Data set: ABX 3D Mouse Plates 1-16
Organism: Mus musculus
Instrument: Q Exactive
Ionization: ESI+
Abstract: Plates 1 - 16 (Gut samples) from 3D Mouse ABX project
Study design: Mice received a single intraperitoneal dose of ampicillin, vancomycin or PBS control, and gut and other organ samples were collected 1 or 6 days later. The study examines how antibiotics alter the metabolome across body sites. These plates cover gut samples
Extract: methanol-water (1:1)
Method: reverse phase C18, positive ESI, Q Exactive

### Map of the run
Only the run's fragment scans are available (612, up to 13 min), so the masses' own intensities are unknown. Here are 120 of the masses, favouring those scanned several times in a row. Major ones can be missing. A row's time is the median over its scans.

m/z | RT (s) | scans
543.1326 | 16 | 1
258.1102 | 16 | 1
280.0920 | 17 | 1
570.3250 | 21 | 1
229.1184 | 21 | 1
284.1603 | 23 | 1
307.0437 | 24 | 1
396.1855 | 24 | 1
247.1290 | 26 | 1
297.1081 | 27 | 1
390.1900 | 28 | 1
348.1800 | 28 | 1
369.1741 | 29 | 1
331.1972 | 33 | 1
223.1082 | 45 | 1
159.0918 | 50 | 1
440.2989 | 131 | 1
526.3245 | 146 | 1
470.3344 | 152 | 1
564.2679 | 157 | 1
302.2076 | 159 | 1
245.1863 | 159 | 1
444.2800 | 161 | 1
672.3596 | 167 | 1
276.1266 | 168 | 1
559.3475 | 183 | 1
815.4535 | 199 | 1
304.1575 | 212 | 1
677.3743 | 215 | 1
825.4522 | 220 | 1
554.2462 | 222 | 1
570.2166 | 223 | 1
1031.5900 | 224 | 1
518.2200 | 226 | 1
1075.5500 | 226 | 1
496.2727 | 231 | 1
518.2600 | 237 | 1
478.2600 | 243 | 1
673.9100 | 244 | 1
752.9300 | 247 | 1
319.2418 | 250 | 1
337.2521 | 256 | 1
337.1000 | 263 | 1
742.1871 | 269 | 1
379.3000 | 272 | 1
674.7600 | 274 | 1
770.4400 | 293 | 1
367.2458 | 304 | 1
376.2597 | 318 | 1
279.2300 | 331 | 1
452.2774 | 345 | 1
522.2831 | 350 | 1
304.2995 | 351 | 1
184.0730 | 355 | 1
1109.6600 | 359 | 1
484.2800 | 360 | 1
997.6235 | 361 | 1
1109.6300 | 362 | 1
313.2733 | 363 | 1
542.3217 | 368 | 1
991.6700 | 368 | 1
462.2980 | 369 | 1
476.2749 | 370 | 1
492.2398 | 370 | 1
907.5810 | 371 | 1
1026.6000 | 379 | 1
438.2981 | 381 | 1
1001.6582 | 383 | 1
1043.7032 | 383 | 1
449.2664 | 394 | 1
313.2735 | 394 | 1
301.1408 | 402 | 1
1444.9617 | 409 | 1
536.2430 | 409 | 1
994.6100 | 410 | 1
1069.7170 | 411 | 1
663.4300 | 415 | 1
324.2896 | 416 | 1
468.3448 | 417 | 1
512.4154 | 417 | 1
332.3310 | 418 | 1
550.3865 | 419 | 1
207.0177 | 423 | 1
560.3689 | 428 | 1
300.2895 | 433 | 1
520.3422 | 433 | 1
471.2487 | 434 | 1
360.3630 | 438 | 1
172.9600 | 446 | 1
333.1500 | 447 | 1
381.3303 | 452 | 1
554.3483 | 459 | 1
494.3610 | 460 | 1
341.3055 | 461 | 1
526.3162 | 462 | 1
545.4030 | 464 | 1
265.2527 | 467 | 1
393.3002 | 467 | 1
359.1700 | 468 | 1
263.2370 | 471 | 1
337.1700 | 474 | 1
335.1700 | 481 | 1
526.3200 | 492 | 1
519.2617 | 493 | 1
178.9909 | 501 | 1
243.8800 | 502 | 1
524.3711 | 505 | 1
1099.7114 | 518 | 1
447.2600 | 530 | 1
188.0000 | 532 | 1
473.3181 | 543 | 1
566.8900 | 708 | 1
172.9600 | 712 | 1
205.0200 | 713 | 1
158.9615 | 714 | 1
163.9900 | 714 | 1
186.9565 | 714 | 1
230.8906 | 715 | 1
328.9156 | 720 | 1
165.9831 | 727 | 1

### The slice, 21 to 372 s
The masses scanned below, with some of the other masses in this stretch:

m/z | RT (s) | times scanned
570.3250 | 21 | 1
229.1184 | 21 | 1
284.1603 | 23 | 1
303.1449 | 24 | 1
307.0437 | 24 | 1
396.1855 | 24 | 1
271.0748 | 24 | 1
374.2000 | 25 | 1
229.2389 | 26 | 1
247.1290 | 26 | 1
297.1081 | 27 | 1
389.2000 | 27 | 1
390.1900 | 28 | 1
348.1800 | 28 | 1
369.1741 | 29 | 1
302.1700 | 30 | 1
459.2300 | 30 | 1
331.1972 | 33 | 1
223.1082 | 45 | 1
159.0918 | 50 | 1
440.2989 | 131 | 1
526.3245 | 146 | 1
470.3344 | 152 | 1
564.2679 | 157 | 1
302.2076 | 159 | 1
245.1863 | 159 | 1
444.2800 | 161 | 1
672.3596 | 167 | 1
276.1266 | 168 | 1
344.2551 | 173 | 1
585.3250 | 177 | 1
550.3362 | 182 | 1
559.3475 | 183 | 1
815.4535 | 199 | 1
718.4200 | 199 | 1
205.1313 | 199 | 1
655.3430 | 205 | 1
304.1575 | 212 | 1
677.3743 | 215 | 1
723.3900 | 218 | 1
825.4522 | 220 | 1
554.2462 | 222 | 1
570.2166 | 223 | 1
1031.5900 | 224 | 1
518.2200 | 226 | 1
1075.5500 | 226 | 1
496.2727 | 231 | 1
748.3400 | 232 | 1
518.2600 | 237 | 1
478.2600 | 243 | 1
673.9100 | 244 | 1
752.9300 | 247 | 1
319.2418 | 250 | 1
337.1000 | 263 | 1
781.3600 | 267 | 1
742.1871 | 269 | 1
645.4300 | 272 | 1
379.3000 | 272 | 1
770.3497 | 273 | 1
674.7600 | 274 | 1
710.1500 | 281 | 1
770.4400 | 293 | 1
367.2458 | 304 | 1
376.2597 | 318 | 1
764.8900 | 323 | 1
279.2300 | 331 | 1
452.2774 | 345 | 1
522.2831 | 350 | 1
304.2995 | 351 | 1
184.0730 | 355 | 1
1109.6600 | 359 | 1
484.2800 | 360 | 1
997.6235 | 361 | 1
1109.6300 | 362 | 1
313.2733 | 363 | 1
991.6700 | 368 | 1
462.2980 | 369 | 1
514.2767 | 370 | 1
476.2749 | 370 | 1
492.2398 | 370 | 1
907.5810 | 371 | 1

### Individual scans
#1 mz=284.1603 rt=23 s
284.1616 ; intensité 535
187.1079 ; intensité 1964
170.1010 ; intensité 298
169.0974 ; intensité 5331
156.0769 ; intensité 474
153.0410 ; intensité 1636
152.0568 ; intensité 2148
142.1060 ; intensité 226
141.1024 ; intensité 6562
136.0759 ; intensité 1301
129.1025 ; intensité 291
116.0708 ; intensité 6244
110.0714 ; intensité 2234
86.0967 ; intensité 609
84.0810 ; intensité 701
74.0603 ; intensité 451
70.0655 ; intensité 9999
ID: [M+H]+ of C13H21N3O4; a weak lead is Pro-Ala-Pro, CC(NC(=O)C1CCCN1)C(=O)N1CCCC1C(=O)O or something close to it. Class: Polypeptides.
Fragment ions: 70.0655 C4H8N+ | 74.0603 C3H8NO+ | 84.0810 C5H10N+ | 86.0967 C5H12N+ loss of C8H10N2O4 | 110.0714 C5H8N3+ loss of C8H14O4 | 116.0708 C5H10NO2+ loss of C8H12N2O2 | 136.0759 C8H10NO+ loss of C5H12N2O3 | 141.1024 C7H13N2O+ loss of C6H9NO3 | 156.0769 C6H10N3O2+ loss of C7H12O2 | 169.0974 C8H13N2O2+ loss of C5H9NO2 | 187.1079 C8H15N2O3+ loss of C5H7NO | 284.1616 precursor

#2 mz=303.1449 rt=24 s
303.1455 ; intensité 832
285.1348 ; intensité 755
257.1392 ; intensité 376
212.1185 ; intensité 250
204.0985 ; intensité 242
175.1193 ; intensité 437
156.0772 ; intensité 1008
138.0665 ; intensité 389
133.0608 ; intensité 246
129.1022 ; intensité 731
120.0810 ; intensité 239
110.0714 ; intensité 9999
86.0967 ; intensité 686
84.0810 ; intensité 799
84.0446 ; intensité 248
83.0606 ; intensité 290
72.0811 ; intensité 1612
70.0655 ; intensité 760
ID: [M+H]+ of C15H18N4O3; a weak lead is Histidinyl-Phenylalanine, NC(Cc1cnc[nH]1)C(=O)NC(Cc1ccccc1)C(=O)O or something close to it.
Chance of each structure for C15H18N4O3 [M+H]+: Histidinyl-Phenylalanine, NC(Cc1cnc[nH]1)C(=O)NC(Cc1ccccc1)C(=O)O, p=0.34 | Phe-his, NC(Cc1ccccc1)C(=O)NC(Cc1cnc[nH]1)C(=O)O, p=0.05 | something else, p=0.61
Fragment ions: 70.0655 C4H8N+ | 72.0811 C4H10N+ | 84.0810 C5H10N+ | 86.0967 C5H12N+ | 110.0714 C5H8N3+ loss of C10H11NO3 | 129.1022 C6H13N2O+ loss of C9H6N2O2 | 156.0772 C6H10N3O2+ loss of C9H9NO | 285.1348 C15H17N4O2+ loss of H2O | 303.1455 precursor

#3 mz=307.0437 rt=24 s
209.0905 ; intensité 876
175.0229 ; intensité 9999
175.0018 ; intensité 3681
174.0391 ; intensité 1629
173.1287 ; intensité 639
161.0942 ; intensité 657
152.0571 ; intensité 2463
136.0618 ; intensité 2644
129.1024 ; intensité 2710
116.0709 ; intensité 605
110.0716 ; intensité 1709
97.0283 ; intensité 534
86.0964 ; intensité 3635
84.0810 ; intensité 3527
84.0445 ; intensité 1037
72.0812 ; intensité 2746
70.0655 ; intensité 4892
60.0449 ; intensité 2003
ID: Ion formula probably C10H12KN4O5+. This ion alone may not settle the call.
Fragment ions: 60.0449 C2H6NO+ | 70.0655 C4H8N+ | 72.0812 C4H10N+ | 84.0445 C4H6NO+ | 84.0810 C5H10N+ | 97.0283 C5H5O2+ | 110.0716 C5H8N3+ loss of C5H4KNO5 | 116.0709 C5H10NO2+ loss of C5H2KN3O3 | 174.0391 C6H8NO5+ loss of C4H4KN3 | 175.0018 C5H4KN4O+ loss of C5H8O4

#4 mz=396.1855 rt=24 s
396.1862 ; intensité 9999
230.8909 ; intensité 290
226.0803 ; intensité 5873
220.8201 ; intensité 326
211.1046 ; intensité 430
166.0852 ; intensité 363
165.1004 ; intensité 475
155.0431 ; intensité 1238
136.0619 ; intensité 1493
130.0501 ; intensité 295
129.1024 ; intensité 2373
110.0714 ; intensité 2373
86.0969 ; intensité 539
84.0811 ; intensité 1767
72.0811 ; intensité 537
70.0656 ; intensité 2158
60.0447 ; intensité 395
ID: C15H27N5NaO6+; most likely C15H27N5O6 as [M+Na]+. No structure assigned. Class: Polypeptides.
Fragment ions: 60.0447 C2H6NO+ | 70.0656 C4H8N+ | 72.0811 C4H10N+ | 84.0811 C5H10N+ | 86.0969 C5H12N+ | 110.0714 C5H8N3+ | 129.1024 C6H13N2O+ | 130.0501 C5H8NO3+ | 136.0619 C5H6N5+ | 155.0431 C4H8N2NaO3+ | 165.1004 C7H14N2NaO+ | 211.1046 C5H15N4O5+ loss of C10H12NNaO | 226.0803 C7H13N3NaO4+ loss of C8H14N2O2 | 396.1862 precursor

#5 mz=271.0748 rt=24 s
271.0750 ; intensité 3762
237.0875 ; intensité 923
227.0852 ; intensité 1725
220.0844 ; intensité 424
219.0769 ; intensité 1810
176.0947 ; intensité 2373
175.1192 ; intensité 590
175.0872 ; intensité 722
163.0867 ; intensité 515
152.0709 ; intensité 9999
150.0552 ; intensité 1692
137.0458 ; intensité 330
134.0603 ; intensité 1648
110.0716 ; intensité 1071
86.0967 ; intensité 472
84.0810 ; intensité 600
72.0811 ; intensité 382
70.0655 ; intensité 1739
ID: [M+H]+ of C11H14N2O4S; best candidate, uncertain: Cc1ncc(CO)c(C2NC(C(=O)O)CS2)c1O.
Chance of each structure for C11H14N2O4S [M+H]+: Cc1ncc(CO)c(C2NC(C(=O)O)CS2)c1O, p=0.53 | Cc1ncc(CO)c(C=NC(CS)C(=O)O)c1O (in silico), p=0.07 | something else, p=0.40
Fragment ions: 70.0655 C4H8N+ | 84.0810 C5H10N+ loss of C6H5NO4S | 86.0967 C5H12N+ loss of C6H3NO4S | 134.0603 C8H8NO+ loss of C3H7NO3S | 150.0552 C8H8NO2+ loss of C3H7NO2S | 152.0709 C8H10NO2+ loss of C3H5NO2S | 163.0867 C9H11N2O+ loss of C2H4O3S | 175.0872 C10H11N2O+ loss of CH4O3S | 176.0947 C10H12N2O+• | 219.0769 C11H11N2O3+ | 227.0852 C10H15N2O2S+ loss of CO2 | 237.0875 C11H13N2O4+ loss of H2S | 271.0750 precursor

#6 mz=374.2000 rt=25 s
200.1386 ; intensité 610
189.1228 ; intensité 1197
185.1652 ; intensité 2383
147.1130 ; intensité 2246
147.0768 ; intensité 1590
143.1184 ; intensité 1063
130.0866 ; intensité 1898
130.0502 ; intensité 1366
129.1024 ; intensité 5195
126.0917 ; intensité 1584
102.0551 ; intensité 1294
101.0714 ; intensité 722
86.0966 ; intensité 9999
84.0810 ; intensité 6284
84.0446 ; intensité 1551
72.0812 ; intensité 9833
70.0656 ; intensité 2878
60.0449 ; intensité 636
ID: By mass alone: 147.1130 C6H15N2O2+, 147.0768 C5H11N2O3+, 143.1184 C7H15N2O+, 130.0866 C6H12NO2+, 130.0502 C5H8NO3+, 129.1024 C6H13N2O+, 126.0917 C7H12NO+, 102.0551 C4H8NO2+, 101.0714 C4H9N2O+, 86.0966 C5H12N+, 84.0810 C5H10N+, 84.0446 C4H6NO+, 72.0812 C4H10N+, 70.0656 C4H8N+, 60.0449 C2H6NO+. Possible markers: 86.0966 (leucine or isoleucine immonium), 84.0810 (lysine or pipecolate immonium), 84.0446 (glutamate or glutamine fragment).

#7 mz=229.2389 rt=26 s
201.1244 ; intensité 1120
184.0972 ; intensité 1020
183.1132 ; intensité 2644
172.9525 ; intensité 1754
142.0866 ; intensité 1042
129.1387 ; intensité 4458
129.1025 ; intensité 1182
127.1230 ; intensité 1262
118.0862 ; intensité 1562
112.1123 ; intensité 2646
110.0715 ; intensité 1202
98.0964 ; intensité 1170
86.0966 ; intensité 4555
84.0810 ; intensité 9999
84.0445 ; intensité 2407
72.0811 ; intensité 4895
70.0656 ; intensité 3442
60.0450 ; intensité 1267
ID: C12H29N4+; most likely C12H28N4 as [M+H]+. No structure assigned.
Chance of each structure for C12H28N4 [M+H]+: CC=NCCCNCCCCNCCCN, p=0.10 | 1,4,8,13-tetrazacyclohexadecane, C1CCNCCCNCCNCCCNC1, p=0.07 | something else, p=0.83
Fragment ions: 70.0656 C4H8N+ loss of C8H21N3 | 72.0811 C4H10N+ loss of C8H19N3 | 84.0810 C5H10N+ loss of C7H19N3 | 86.0966 C5H12N+ loss of C7H17N3 | 98.0964 C6H12N+ loss of C6H17N3 | 112.1123 C7H14N+ loss of C5H15N3 | 127.1230 C7H15N2+ loss of C5H14N2 | 129.1387 C7H17N2+ loss of C5H12N2

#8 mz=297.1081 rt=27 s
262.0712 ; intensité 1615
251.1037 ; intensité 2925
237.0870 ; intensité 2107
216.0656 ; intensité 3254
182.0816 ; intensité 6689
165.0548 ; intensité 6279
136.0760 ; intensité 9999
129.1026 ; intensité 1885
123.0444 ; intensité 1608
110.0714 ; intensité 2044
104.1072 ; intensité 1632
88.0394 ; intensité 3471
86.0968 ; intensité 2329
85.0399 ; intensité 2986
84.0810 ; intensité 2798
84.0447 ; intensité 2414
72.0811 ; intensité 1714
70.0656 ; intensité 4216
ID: Likely Aspartyltyrosine, NC(CC(=O)O)C(=O)NC(Cc1ccc(O)cc1)C(=O)O or a close isomer (C13H16N2O6, [M+H]+). Class: Carboxylic acids and derivatives.
Fragment ions: 70.0656 C4H8N+ | 72.0811 C4H10N+ | 84.0447 C4H6NO+ | 84.0810 C5H10N+ | 85.0399 C3H5N2O+ | 86.0968 C5H12N+ | 88.0394 C3H6NO2+ | 123.0444 C7H7O2+ loss of C6H10N2O4 | 129.1026 C6H13N2O+ loss of C7H4O5 | 136.0760 C8H10NO+ loss of C5H7NO5 | 165.0548 C9H9O3+ loss of C4H8N2O3 | 182.0816 C9H12NO3+ loss of C4H5NO3 | 216.0656 C12H10NO3+ | 237.0870 C11H13N2O4+ loss of C2H4O2 | 251.1037 C12H15N2O4+ loss of CH2O2 | 262.0712 C13H12NO5+ loss of H2O + NH3

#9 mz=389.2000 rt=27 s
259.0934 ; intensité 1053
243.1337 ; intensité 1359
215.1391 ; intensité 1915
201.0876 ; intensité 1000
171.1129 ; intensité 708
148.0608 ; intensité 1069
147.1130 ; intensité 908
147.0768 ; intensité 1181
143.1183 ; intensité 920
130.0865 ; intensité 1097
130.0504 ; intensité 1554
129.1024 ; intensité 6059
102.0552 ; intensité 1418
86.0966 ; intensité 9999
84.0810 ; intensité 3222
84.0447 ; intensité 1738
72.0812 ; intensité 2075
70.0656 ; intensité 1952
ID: By mass alone: 171.1129 C8H15N2O2+, 148.0608 C5H10NO4+, 147.1130 C6H15N2O2+, 147.0768 C5H11N2O3+, 143.1183 C7H15N2O+, 130.0865 C6H12NO2+, 130.0504 C5H8NO3+, 129.1024 C6H13N2O+, 102.0552 C4H8NO2+, 86.0966 C5H12N+, 84.0810 C5H10N+, 84.0447 C4H6NO+, 72.0812 C4H10N+, 70.0656 C4H8N+. Possible markers: 86.0966 (leucine or isoleucine immonium), 84.0810 (lysine or pipecolate immonium), 84.0447 (glutamate or glutamine fragment).

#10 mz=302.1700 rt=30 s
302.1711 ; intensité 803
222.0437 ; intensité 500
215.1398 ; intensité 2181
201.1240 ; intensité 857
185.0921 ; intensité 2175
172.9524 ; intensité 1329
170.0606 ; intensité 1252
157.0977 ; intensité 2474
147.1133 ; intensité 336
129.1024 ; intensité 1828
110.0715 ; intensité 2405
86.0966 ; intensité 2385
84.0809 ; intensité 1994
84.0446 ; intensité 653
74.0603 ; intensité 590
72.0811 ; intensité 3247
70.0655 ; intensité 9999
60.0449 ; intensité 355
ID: C13H24N3O5+; most likely C13H23N3O5 as [M+H]+. No structure assigned. Class: Carboxylic acids and derivatives.
Fragment ions: 70.0655 C4H8N+ | 72.0811 C4H10N+ | 74.0603 C3H8NO+ | 84.0446 C4H6NO+ | 84.0809 C5H10N+ | 86.0966 C5H12N+ | 110.0715 C5H8N3+ loss of C8H16O5 | 129.1024 C6H13N2O+ loss of C7H11NO4 | 157.0977 C7H13N2O2+ loss of C6H11NO3 | 170.0606 C11H8NO+ | 185.0921 C8H13N2O3+ loss of C5H11NO2 | 201.1240 C9H17N2O3+ loss of C4H7NO2 | 215.1398 C10H19N2O3+ loss of C3H5NO2 | 302.1711 precursor

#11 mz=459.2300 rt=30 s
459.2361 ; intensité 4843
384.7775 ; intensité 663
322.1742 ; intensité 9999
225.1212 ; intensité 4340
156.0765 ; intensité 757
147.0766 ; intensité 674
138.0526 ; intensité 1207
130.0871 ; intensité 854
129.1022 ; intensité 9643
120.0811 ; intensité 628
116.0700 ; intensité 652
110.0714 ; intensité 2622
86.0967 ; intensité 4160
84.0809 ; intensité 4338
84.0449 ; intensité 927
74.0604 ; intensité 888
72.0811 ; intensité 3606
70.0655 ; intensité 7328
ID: C20H32N6NaO5+; most likely C20H32N6O5 as [M+Na]+. No structure assigned. Class: Polypeptides.
Chance of each structure for C20H32N6O5 [M+Na]+: CCC(C)C(N)C(=O)NC(C)C(=O)N1CCCC1C(=O)NC(Cc1cnc[nH]1)C(=O)O (in silico), p=0.05 | CCC(C)C(NC(=O)C(C)N)C(=O)N1CCCC1C(=O)NC(Cc1cnc[nH]1)C(=O)O (in silico), p=0.05 | CC(C)CC(NC(=O)C(C)N)C(=O)N1CCCC1C(=O)NC(Cc1cnc[nH]1)C(=O)O (in silico), p=0.04 | something else, p=0.86
Fragment ions: 70.0655 C4H8N+ | 72.0811 C4H10N+ | 74.0604 C3H8NO+ | 84.0449 C4H6NO+ | 84.0809 C5H10N+ | 86.0967 C5H12N+ | 110.0714 C5H8N3+ | 116.0700 C5H10NO2+ | 120.0811 C8H10N+ | 129.1022 C6H13N2O+ | 130.0871 C6H12NO2+ | 138.0526 C5H9NNaO2+ | 147.0766 C5H11N2O3+ | 156.0765 C6H10N3O2+ | 225.1212 C9H18N2NaO3+ | 322.1742 C14H25N3NaO4+ loss of C6H7N3O | 459.2361 precursor

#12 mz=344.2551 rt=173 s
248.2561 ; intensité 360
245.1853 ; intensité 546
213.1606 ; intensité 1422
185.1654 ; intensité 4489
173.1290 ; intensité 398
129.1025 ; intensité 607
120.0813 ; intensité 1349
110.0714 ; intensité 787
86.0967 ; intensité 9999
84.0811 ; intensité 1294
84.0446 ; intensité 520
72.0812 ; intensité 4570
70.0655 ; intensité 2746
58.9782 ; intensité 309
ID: C17H34N3O4+; most likely C17H33N3O4 as [M+H]+. No structure assigned. Class: Polypeptides.
Chance of each structure for C17H33N3O4 [M+H]+: Val-Ile-Ile, CCC(C)C(NC(=O)C(NC(=O)C(N)C(C)C)C(C)CC)C(=O)O, p=0.06 | Val-Ile-Leu, CCC(C)C(NC(=O)C(N)C(C)C)C(=O)NC(CC(C)C)C(=O)O, p=0.04 | Val-Leu-Ile, CCC(C)C(NC(=O)C(CC(C)C)NC(=O)C(N)C(C)C)C(=O)O, p=0.03 | something else, p=0.87
Fragment ions: 70.0655 C4H8N+ | 72.0812 C4H10N+ | 84.0446 C4H6NO+ | 84.0811 C5H10N+ | 86.0967 C5H12N+ | 110.0714 C5H8N3+ | 120.0813 C8H10N+ | 129.1025 C6H13N2O+ | 185.1654 C10H21N2O+ loss of C7H13NO3 | 213.1606 C11H21N2O2+ loss of C6H13NO2

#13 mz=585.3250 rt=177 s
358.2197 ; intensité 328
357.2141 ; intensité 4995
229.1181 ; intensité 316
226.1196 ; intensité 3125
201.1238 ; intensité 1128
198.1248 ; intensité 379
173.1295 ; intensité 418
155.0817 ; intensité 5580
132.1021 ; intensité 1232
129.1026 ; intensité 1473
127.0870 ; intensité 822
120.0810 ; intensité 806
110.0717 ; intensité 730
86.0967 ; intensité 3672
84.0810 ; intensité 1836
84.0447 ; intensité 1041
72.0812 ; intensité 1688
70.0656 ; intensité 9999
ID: C26H45N6O9+; most likely C26H44N6O9 as [M+H]+. No structure assigned. Class: Polypeptides.
Fragment ions: 70.0656 C4H8N+ | 72.0812 C4H10N+ | 84.0447 C4H6NO+ | 84.0810 C5H10N+ | 86.0967 C5H12N+ | 110.0717 C5H8N3+ | 120.0810 C8H10N+ | 127.0870 C6H11N2O+ | 129.1026 C6H13N2O+ | 132.1021 C6H14NO2+ | 155.0817 C7H11N2O2+ | 173.1295 C8H17N2O2+ | 201.1238 C9H17N2O3+ | 226.1196 C10H16N3O3+ | 357.2141 C16H29N4O5+

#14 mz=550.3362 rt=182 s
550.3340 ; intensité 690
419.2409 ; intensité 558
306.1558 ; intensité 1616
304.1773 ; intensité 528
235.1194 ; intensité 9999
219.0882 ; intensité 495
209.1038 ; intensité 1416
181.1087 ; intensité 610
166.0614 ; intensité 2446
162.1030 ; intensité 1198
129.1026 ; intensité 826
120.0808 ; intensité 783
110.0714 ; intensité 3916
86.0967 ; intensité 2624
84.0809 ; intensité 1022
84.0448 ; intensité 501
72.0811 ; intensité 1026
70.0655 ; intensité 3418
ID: C26H44N7O6+; most likely C26H43N7O6 as [M+H]+. No structure assigned. Class: Polypeptides. A better scan would help confirm this.
Fragment ions: 70.0655 C4H8N+ | 72.0811 C4H10N+ | 84.0448 C4H6NO+ | 84.0809 C5H10N+ | 86.0967 C5H12N+ | 110.0714 C5H8N3+ | 120.0808 C8H10N+ | 129.1026 C6H13N2O+ | 162.1030 C9H12N3+ | 166.0614 C7H8N3O2+ | 181.1087 C8H13N4O+ | 209.1038 C9H13N4O2+ | 219.0882 C10H11N4O2+ | 235.1194 C11H15N4O2+ | 304.1773 C15H22N5O2+ | 306.1558 C14H20N5O3+ | 419.2409 C20H31N6O4+ loss of C6H13NO2 | 550.3340 precursor

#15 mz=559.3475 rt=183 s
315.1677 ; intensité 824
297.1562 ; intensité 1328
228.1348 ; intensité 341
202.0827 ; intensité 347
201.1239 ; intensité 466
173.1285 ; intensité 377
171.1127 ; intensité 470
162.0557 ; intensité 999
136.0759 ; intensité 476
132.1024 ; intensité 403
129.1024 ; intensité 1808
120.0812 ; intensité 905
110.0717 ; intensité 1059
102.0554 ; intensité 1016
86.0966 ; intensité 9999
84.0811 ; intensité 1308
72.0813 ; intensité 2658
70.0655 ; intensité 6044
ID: C25H47N6O8+; most likely C25H46N6O8 as [M+H]+. No structure assigned.
Fragment ions: 70.0655 C4H8N+ | 72.0813 C4H10N+ | 84.0811 C5H10N+ | 86.0966 C5H12N+ | 102.0554 C4H8NO2+ | 110.0717 C5H8N3+ | 120.0812 C8H10N+ | 129.1024 C6H13N2O+ | 132.1024 C6H14NO2+ | 136.0759 C8H10NO+ | 162.0557 C9H8NO2+ | 171.1127 C8H15N2O2+ | 201.1239 C9H17N2O3+ | 297.1562 C13H21N4O4+ | 315.1677 C13H23N4O5+

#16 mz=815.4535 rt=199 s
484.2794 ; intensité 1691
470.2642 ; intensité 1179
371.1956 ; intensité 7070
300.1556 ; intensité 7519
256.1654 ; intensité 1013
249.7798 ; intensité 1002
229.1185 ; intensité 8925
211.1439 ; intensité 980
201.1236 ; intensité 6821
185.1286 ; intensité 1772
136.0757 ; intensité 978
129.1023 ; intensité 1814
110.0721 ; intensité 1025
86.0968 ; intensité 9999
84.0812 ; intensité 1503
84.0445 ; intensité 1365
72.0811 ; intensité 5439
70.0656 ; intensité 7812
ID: By mass alone: 136.0757 C8H10NO+, 129.1023 C6H13N2O+, 86.0968 C5H12N+, 84.0812 C5H10N+, 84.0445 C4H6NO+, 72.0811 C4H10N+, 70.0656 C4H8N+. Possible markers: 86.0968 (leucine or isoleucine immonium), 84.0812 (lysine or pipecolate immonium), 70.0656 (proline immonium).

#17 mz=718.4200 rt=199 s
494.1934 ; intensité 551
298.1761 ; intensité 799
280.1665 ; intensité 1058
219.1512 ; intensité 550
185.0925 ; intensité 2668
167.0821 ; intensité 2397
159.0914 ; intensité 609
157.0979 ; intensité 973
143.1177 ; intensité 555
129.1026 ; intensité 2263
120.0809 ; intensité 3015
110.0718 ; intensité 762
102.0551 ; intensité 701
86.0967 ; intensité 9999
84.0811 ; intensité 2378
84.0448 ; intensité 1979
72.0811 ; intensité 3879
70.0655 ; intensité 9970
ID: Ion formula probably C30H65NNaO16+. This ion alone may not settle the call.
Fragment ions: 70.0655 C4H8N+ | 72.0811 C4H10N+ | 84.0448 C4H6NO+ | 84.0811 C5H10N+ | 86.0967 C5H12N+ | 102.0551 C4H8NO2+ | 120.0809 C8H10N+

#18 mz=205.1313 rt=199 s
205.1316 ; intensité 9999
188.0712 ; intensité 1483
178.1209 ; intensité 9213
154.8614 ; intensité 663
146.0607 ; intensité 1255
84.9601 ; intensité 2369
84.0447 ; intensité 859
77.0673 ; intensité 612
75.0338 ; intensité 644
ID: Ion formula probably C10H18N2NaO+.
Fragment ions: 84.0447 C4H6NO+ loss of C6H12NNa | 178.1209 C9H17NNaO+ loss of HCN | 205.1316 precursor

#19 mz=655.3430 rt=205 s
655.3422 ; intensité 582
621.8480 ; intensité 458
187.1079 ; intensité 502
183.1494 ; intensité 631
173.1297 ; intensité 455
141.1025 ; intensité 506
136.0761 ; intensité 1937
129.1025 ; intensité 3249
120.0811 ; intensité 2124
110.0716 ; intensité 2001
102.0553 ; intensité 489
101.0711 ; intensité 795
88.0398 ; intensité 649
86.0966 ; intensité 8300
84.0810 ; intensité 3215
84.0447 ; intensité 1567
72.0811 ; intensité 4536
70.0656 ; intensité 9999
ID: C31H48N6NaO8+; most likely C31H48N6O8 as [M+Na]+. No structure assigned. This ion alone may not settle the call.
Fragment ions: 70.0656 C4H8N+ | 72.0811 C4H10N+ | 84.0447 C4H6NO+ | 84.0810 C5H10N+ | 86.0966 C5H12N+ | 88.0398 C3H6NO2+ | 101.0711 C4H9N2O+ | 102.0553 C4H8NO2+ | 110.0716 C5H8N3+ | 120.0811 C8H10N+ | 129.1025 C6H13N2O+ | 136.0761 C8H10NO+ | 141.1025 C7H13N2O+ | 183.1494 C10H19N2O+ | 187.1079 C8H15N2O3+ | 655.3422 precursor

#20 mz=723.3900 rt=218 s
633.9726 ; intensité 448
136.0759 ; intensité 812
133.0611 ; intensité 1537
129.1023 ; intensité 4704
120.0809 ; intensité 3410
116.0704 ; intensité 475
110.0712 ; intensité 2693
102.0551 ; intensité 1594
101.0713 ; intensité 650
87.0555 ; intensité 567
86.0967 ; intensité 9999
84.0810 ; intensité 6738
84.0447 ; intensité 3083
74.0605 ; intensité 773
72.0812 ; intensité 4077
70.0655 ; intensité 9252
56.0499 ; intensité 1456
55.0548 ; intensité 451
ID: By mass alone: 136.0759 C8H10NO+, 129.1023 C6H13N2O+, 120.0809 C8H10N+, 110.0712 C5H8N3+, 102.0551 C4H8NO2+, 101.0713 C4H9N2O+, 87.0555 C3H7N2O+, 86.0967 C5H12N+, 84.0810 C5H10N+, 84.0447 C4H6NO+, 74.0605 C3H8NO+, 72.0812 C4H10N+, 70.0655 C4H8N+, 56.0499 C3H6N+. Possible markers: 120.0809 (phenylalanine immonium), 110.0712 (histidine immonium), 86.0967 (leucine or isoleucine immonium).

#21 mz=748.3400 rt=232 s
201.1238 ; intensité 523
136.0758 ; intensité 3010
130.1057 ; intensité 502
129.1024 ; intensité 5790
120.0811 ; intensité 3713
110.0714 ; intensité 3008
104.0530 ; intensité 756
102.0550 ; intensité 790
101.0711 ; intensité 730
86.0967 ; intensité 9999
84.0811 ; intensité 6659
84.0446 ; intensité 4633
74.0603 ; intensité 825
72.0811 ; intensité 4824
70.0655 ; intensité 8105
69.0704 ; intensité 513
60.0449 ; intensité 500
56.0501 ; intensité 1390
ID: By mass alone: 136.0758 C8H10NO+, 129.1024 C6H13N2O+, 120.0811 C8H10N+, 110.0714 C5H8N3+, 102.0550 C4H8NO2+, 101.0711 C4H9N2O+, 86.0967 C5H12N+, 84.0811 C5H10N+, 84.0446 C4H6NO+, 74.0603 C3H8NO+, 72.0811 C4H10N+, 70.0655 C4H8N+, 69.0704 C5H9+, 60.0449 C2H6NO+, 56.0501 C3H6N+. Possible markers: 136.0758 (tyrosine immonium), 120.0811 (phenylalanine immonium), 110.0714 (histidine immonium).

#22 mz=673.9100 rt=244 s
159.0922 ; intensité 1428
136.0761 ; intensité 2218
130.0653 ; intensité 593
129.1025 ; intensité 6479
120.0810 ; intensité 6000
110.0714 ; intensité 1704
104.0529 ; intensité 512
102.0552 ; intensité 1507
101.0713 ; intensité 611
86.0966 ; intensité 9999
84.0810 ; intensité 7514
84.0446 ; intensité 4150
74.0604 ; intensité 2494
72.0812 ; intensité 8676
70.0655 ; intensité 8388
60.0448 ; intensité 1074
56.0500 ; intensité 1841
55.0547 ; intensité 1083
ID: By mass alone: 159.0922 C10H11N2+, 136.0761 C8H10NO+, 130.0653 C9H8N+, 129.1025 C6H13N2O+, 120.0810 C8H10N+, 110.0714 C5H8N3+, 102.0552 C4H8NO2+, 101.0713 C4H9N2O+, 86.0966 C5H12N+, 84.0810 C5H10N+, 84.0446 C4H6NO+, 74.0604 C3H8NO+, 72.0812 C4H10N+, 70.0655 C4H8N+, 60.0448 C2H6NO+, 56.0500 C3H6N+, 55.0547 C4H7+. Possible markers: 136.0761 (tyrosine immonium), 120.0810 (phenylalanine immonium), 110.0714 (histidine immonium).

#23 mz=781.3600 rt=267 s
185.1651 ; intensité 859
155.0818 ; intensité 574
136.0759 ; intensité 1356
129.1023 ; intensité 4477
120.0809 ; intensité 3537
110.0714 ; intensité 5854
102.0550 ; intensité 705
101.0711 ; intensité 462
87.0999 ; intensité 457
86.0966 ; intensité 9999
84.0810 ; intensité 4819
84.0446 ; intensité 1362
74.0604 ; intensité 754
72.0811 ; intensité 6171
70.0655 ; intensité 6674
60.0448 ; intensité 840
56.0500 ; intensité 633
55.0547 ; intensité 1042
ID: By mass alone: 155.0818 C7H11N2O2+, 136.0759 C8H10NO+, 129.1023 C6H13N2O+, 120.0809 C8H10N+, 110.0714 C5H8N3+, 102.0550 C4H8NO2+, 86.0966 C5H12N+, 84.0810 C5H10N+, 84.0446 C4H6NO+, 74.0604 C3H8NO+, 72.0811 C4H10N+, 70.0655 C4H8N+, 60.0448 C2H6NO+, 56.0500 C3H6N+, 55.0547 C4H7+. Possible markers: 120.0809 (phenylalanine immonium), 110.0714 (histidine immonium), 86.0966 (leucine or isoleucine immonium).

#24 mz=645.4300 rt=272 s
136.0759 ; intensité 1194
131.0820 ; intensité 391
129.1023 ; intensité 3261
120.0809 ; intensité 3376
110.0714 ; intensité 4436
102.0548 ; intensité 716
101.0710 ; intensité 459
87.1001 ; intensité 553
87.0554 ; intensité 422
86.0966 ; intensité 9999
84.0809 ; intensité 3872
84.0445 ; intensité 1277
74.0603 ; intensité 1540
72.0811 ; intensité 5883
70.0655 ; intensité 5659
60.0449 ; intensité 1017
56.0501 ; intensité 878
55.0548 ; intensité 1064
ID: By mass alone: 136.0759 C8H10NO+, 129.1023 C6H13N2O+, 120.0809 C8H10N+, 110.0714 C5H8N3+, 102.0548 C4H8NO2+, 86.0966 C5H12N+, 84.0809 C5H10N+, 84.0445 C4H6NO+, 74.0603 C3H8NO+, 72.0811 C4H10N+, 70.0655 C4H8N+, 60.0449 C2H6NO+, 56.0501 C3H6N+, 55.0548 C4H7+. Possible markers: 120.0809 (phenylalanine immonium), 110.0714 (histidine immonium), 86.0966 (leucine or isoleucine immonium).

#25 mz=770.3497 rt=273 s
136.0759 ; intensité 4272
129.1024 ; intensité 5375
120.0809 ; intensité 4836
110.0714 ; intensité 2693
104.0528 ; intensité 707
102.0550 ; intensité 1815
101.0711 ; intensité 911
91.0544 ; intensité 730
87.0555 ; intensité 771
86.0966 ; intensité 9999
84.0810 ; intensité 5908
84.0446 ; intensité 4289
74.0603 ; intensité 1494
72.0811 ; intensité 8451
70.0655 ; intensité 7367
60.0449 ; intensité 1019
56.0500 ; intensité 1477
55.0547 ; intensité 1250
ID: By mass alone: 136.0759 C8H10NO+, 129.1024 C6H13N2O+, 120.0809 C8H10N+, 110.0714 C5H8N3+, 102.0550 C4H8NO2+, 101.0711 C4H9N2O+, 91.0544 C7H7+, 87.0555 C3H7N2O+, 86.0966 C5H12N+, 84.0810 C5H10N+, 84.0446 C4H6NO+, 74.0603 C3H8NO+, 72.0811 C4H10N+, 70.0655 C4H8N+, 60.0449 C2H6NO+, 56.0500 C3H6N+, 55.0547 C4H7+. Possible markers: 136.0759 (tyrosine immonium), 120.0809 (phenylalanine immonium), 110.0714 (histidine immonium).

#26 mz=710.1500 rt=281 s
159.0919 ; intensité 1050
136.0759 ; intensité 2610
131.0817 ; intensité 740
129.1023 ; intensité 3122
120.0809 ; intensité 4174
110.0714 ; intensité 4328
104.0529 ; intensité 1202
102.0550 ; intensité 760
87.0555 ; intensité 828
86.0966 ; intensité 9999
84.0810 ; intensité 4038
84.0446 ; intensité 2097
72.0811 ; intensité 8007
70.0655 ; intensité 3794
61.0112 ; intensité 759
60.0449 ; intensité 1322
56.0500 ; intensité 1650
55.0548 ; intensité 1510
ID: By mass alone: 159.0919 C10H11N2+, 136.0759 C8H10NO+, 131.0817 C5H11N2O2+, 129.1023 C6H13N2O+, 120.0809 C8H10N+, 110.0714 C5H8N3+, 102.0550 C4H8NO2+, 87.0555 C3H7N2O+, 86.0966 C5H12N+, 84.0810 C5H10N+, 84.0446 C4H6NO+, 72.0811 C4H10N+, 70.0655 C4H8N+, 60.0449 C2H6NO+, 56.0500 C3H6N+, 55.0548 C4H7+. Possible markers: 136.0759 (tyrosine immonium), 120.0809 (phenylalanine immonium), 110.0714 (histidine immonium).

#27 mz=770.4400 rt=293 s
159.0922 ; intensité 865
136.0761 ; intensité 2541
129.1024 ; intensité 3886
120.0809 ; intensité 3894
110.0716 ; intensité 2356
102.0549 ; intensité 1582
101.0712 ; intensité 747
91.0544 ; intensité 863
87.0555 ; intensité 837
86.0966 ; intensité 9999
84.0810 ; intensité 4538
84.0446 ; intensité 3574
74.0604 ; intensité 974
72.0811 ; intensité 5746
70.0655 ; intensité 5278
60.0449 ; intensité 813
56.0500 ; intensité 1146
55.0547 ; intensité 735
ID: By mass alone: 159.0922 C10H11N2+, 136.0761 C8H10NO+, 129.1024 C6H13N2O+, 120.0809 C8H10N+, 110.0716 C5H8N3+, 102.0549 C4H8NO2+, 101.0712 C4H9N2O+, 91.0544 C7H7+, 87.0555 C3H7N2O+, 86.0966 C5H12N+, 84.0810 C5H10N+, 84.0446 C4H6NO+, 74.0604 C3H8NO+, 72.0811 C4H10N+, 70.0655 C4H8N+, 60.0449 C2H6NO+, 56.0500 C3H6N+, 55.0547 C4H7+. Possible markers: 136.0761 (tyrosine immonium), 120.0809 (phenylalanine immonium), 110.0716 (histidine immonium).

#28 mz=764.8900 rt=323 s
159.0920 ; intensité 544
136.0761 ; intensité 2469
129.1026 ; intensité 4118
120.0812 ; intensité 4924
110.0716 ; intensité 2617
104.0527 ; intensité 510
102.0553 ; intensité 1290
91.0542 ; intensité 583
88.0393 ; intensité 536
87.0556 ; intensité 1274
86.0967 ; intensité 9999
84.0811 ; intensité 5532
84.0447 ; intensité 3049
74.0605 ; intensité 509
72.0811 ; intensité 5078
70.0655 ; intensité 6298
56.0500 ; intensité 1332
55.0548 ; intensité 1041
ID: By mass alone: 159.0920 C10H11N2+, 136.0761 C8H10NO+, 129.1026 C6H13N2O+, 120.0812 C8H10N+, 110.0716 C5H8N3+, 102.0553 C4H8NO2+, 91.0542 C7H7+, 88.0393 C3H6NO2+, 87.0556 C3H7N2O+, 86.0967 C5H12N+, 84.0811 C5H10N+, 84.0447 C4H6NO+, 74.0605 C3H8NO+, 72.0811 C4H10N+, 70.0655 C4H8N+, 56.0500 C3H6N+, 55.0548 C4H7+. Possible markers: 136.0761 (tyrosine immonium), 120.0812 (phenylalanine immonium), 110.0716 (histidine immonium).

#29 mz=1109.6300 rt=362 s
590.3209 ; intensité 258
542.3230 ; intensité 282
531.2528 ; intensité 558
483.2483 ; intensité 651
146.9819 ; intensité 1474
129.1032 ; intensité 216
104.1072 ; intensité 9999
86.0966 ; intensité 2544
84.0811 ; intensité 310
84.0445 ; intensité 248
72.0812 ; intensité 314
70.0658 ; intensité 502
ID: By mass alone: 104.1072 C5H14NO+, 86.0966 C5H12N+, 70.0658 C4H8N+. Possible markers: 104.1072 (choline), 86.0966 (leucine or isoleucine immonium).

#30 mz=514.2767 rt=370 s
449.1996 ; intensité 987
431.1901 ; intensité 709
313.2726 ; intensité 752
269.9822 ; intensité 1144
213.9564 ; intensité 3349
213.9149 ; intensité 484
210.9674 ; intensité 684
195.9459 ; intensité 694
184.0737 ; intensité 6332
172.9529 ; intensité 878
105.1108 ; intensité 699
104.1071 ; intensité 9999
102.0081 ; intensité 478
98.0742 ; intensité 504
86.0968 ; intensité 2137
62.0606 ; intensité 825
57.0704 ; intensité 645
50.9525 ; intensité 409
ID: By mass alone: 104.1071 C5H14NO+, 86.0968 C5H12N+, 62.0606 C2H8NO+, 57.0704 C4H9+. Possible markers: 104.1071 (choline).

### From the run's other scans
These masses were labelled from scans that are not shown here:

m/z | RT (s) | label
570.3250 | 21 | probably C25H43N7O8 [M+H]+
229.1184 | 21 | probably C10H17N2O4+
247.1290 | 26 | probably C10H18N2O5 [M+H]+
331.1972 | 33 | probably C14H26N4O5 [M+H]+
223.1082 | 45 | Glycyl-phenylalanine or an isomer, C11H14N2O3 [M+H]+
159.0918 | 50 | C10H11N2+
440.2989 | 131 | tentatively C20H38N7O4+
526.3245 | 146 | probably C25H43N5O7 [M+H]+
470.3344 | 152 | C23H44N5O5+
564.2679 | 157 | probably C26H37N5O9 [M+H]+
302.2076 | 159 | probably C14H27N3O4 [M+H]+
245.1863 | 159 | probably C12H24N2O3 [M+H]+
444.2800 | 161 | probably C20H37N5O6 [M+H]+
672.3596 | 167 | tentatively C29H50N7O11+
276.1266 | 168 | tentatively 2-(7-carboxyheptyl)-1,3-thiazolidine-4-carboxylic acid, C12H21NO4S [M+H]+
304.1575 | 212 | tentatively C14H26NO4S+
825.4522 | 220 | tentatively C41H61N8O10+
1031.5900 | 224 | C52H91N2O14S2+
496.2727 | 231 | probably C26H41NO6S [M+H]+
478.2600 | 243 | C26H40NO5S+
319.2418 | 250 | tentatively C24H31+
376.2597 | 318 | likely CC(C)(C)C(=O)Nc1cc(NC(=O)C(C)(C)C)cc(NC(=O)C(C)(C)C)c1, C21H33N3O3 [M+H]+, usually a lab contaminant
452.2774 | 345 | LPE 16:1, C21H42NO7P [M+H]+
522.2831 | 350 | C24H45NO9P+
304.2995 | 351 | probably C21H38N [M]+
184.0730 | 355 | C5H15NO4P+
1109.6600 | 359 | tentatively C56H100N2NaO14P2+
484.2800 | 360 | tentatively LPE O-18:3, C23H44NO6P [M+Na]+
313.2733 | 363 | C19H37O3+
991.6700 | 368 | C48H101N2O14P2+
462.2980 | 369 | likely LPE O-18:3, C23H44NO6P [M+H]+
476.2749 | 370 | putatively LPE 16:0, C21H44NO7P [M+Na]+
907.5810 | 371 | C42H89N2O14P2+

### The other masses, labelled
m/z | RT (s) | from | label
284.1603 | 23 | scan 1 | tentatively Pro-Ala-Pro or an isomer, C13H21N3O4 [M+H]+
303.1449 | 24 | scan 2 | tentatively Histidinyl-Phenylalanine or an isomer, C15H18N4O3 [M+H]+
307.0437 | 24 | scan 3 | tentatively C10H12KN4O5+
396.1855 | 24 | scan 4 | probably C15H27N5O6 [M+Na]+
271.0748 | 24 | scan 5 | tentatively Cc1ncc(CO)c(C2NC(C(=O)O)CS2)c1O, C11H14N2O4S [M+H]+
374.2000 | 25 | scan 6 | unassigned
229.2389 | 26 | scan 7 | probably C12H28N4 [M+H]+
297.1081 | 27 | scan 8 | likely Aspartyltyrosine or an isomer, C13H16N2O6 [M+H]+
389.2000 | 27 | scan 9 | unassigned
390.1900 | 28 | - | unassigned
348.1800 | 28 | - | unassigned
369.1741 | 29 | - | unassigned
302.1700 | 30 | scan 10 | probably C13H23N3O5 [M+H]+
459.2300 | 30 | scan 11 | probably C20H32N6O5 [M+Na]+
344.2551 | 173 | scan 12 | probably C17H33N3O4 [M+H]+
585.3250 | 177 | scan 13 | probably C26H44N6O9 [M+H]+
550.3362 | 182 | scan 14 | probably C26H43N7O6 [M+H]+
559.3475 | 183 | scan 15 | probably C25H46N6O8 [M+H]+
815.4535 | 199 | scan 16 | unassigned
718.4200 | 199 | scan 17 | tentatively C30H65NNaO16+
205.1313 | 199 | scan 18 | tentatively C10H18N2NaO+
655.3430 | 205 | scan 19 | probably C31H48N6O8 [M+Na]+
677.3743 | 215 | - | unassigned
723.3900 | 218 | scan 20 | unassigned
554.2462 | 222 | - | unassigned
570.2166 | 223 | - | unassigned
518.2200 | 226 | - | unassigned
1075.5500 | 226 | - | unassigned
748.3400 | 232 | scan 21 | unassigned
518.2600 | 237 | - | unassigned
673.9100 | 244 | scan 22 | unassigned
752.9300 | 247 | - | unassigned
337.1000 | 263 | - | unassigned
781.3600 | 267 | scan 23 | unassigned
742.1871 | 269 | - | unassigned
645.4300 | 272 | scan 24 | unassigned
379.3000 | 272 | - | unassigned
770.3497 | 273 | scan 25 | unassigned
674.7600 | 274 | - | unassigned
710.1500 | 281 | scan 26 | unassigned
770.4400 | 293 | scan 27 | unassigned
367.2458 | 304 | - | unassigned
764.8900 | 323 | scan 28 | unassigned
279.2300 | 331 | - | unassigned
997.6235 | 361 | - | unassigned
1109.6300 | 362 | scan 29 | unassigned
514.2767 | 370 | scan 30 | unassigned
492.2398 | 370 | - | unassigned